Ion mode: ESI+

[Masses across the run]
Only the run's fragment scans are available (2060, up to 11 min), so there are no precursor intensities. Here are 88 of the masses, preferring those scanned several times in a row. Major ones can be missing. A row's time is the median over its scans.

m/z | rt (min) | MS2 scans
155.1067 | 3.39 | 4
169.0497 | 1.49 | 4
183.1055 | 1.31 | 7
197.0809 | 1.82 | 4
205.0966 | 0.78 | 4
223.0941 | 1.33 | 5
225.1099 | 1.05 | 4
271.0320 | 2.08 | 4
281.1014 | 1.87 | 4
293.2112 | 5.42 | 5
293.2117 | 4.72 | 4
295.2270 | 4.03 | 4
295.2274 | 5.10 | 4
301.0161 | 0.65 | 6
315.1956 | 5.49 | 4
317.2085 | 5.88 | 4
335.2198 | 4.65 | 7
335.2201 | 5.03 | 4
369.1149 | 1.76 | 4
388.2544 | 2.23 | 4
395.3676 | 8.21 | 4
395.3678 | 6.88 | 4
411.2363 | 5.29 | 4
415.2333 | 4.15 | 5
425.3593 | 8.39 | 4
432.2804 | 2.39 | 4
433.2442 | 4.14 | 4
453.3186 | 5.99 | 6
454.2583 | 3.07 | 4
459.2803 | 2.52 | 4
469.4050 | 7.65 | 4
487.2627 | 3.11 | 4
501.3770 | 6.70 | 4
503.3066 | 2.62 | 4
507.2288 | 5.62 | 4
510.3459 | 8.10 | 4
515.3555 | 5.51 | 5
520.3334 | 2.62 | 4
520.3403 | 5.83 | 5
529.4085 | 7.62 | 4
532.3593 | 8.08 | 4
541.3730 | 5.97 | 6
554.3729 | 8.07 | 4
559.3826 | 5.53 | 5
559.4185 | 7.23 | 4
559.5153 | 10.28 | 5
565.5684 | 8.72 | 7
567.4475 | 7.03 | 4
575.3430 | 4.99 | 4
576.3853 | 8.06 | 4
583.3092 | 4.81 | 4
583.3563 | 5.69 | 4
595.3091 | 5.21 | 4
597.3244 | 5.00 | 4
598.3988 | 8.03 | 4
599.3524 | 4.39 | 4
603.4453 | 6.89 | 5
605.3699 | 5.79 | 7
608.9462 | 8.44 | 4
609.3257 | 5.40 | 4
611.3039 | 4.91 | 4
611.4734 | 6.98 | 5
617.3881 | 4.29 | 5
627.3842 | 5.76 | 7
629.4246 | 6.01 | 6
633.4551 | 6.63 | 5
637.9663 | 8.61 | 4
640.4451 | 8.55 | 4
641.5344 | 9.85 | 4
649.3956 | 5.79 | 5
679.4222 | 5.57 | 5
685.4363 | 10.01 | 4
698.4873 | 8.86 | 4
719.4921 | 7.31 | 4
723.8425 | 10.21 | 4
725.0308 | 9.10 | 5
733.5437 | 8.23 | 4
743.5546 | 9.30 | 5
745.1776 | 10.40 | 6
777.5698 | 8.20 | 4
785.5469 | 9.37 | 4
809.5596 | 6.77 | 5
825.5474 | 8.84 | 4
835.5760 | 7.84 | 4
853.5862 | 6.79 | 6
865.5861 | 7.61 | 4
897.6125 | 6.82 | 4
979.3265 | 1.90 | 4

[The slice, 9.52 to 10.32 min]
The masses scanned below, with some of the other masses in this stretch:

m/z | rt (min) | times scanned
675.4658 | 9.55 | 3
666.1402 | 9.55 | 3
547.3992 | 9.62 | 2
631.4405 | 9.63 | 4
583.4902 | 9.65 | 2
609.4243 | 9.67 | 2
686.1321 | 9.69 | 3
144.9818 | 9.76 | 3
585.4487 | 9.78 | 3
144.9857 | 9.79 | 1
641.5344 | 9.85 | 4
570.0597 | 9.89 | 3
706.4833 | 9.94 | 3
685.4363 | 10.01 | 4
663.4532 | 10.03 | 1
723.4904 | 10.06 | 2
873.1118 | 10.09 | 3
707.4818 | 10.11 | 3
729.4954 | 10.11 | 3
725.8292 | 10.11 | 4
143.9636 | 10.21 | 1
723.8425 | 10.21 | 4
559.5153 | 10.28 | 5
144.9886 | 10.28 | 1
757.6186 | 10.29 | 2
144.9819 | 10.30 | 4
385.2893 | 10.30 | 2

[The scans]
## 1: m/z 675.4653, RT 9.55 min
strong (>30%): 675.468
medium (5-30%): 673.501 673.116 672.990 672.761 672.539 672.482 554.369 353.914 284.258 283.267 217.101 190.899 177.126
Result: No confident formula. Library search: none.

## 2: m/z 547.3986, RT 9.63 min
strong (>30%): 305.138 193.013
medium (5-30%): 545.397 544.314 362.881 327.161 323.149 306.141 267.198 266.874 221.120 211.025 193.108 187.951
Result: Likely formula C33H54O6 ([M+H]+, ion C33H55O6+). Class: Benzene and substituted derivatives. This scan alone may not settle the call.
Peak formulas, by exact mass: m/z 193.013 C9H5O5+ | m/z 305.138 C17H21O5+ | m/z 323.149 C17H23O6+

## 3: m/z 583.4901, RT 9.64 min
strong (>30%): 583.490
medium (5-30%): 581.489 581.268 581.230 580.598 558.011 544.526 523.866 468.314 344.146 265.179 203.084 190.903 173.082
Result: The ion is C33H68NaO6+. Another ion of the same compound would help confirm this.

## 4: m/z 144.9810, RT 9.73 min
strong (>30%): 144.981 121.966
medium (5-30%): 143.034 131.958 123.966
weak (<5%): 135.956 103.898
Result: Reads as inorganic or metal-containing ion.

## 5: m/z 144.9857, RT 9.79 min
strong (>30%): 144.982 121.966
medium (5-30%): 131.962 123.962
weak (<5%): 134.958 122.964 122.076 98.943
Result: Best ion formula, uncertain: C5H2N2NaS+. Some main peaks are unassigned, so the spectrum may be mixed.

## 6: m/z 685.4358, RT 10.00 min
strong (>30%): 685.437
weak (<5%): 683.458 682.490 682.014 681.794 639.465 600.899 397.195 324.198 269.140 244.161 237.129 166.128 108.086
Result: The ion is C42H63NaO4P+. Another ion of the same compound would help confirm this.

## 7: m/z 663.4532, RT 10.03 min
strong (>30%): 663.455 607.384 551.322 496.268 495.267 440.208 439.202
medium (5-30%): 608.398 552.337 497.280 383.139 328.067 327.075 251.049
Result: Likely Tris(2,4-di-tert-butylphenyl)phosphate, CC(C)(C)c1ccc(OP(=O)(Oc2ccc(C(C)(C)C)cc2C(C)(C)C)Oc2ccc(C(C)(C)C)cc2C(C)(C)C)c(C(C)(C)C)c1 (C42H63O4P, [M+H]+). Class: Organic phosphoric acids and derivatives.
Chance of each structure for C42H63O4P [M+H]+: 0.79 Tris(2,4-di-tert-butylphenyl)phosphate, CC(C)(C)c1ccc(OP(=O)(Oc2ccc(C(C)(C)C)cc2C(C)(C)C)Oc2ccc(C(C)(C)C)cc2C(C)(C)C)c(C(C)(C)C)c1 | 0.21 something else
Peak formulas, by exact mass: m/z 383.139 C22H24O4P+ | m/z 439.202 C26H32O4P+ | m/z 495.267 C30H40O4P+ | m/z 497.280 C30H42O4P+ | m/z 552.337 C34H49O4P+• | m/z 608.398 C38H57O4P+• | m/z 663.455 C42H64O4P+ precursor

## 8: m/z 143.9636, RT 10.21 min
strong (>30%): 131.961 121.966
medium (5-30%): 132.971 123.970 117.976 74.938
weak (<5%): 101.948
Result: Reads as inorganic or metal-containing ion.

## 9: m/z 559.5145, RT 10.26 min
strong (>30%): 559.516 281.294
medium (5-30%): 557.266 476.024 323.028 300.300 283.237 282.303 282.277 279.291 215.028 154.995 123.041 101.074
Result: Best ion formula, uncertain: C34H68N2NaO2+. Another ion of the same compound would help confirm this.

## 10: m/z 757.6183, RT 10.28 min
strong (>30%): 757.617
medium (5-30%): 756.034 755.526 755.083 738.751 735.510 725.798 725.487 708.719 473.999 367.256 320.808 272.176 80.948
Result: Best ion formula, uncertain: C43H86N2O6P+. This scan alone may not settle the call.

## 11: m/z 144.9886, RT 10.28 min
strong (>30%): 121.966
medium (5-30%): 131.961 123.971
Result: Reads as inorganic or metal-containing ion.

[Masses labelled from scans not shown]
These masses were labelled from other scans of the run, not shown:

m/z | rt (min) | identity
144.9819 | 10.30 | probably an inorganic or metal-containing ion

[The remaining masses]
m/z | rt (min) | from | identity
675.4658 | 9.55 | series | probably an ethoxylated polymer, in a series with steps of C2H4O
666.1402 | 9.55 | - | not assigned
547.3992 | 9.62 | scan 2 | probably C33H54O6 [M+H]+
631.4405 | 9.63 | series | probably an ethoxylated polymer, in a series with steps of C2H4O
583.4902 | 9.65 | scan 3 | probably C33H68NaO6+
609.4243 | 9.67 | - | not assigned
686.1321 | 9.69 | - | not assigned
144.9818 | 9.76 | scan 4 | probably an inorganic or metal-containing ion
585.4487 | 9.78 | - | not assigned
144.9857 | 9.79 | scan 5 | tentatively C5H2N2NaS+ (the spectrum may be mixed)
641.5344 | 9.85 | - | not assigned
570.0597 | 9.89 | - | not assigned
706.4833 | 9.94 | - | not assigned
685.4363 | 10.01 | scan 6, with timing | probably [M+Na]+ of the molecule that gives 663.4532 (likely Tris(2,4-di-tert-butylphenyl)phosphate), usually a lab contaminant
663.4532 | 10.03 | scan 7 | likely Tris(2,4-di-tert-butylphenyl)phosphate, C42H63O4P [M+H]+, usually a lab contaminant
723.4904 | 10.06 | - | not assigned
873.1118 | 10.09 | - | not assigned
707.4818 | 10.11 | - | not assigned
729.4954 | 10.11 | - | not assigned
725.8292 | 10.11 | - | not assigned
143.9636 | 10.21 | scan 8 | probably an inorganic or metal-containing ion
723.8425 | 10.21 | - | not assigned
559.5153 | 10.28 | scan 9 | tentatively C34H68N2NaO2+
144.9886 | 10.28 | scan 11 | probably an inorganic or metal-containing ion
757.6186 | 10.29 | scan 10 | tentatively C43H86N2O6P+
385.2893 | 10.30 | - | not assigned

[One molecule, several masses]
- At 10.03 min, 2 masses probably come from one molecule, likely Tris(2,4-di-tert-butylphenyl)phosphate (C42H63O4P), usually a lab contaminant: 663.4532 [M+H]+ and 685.4363 [M+Na]+.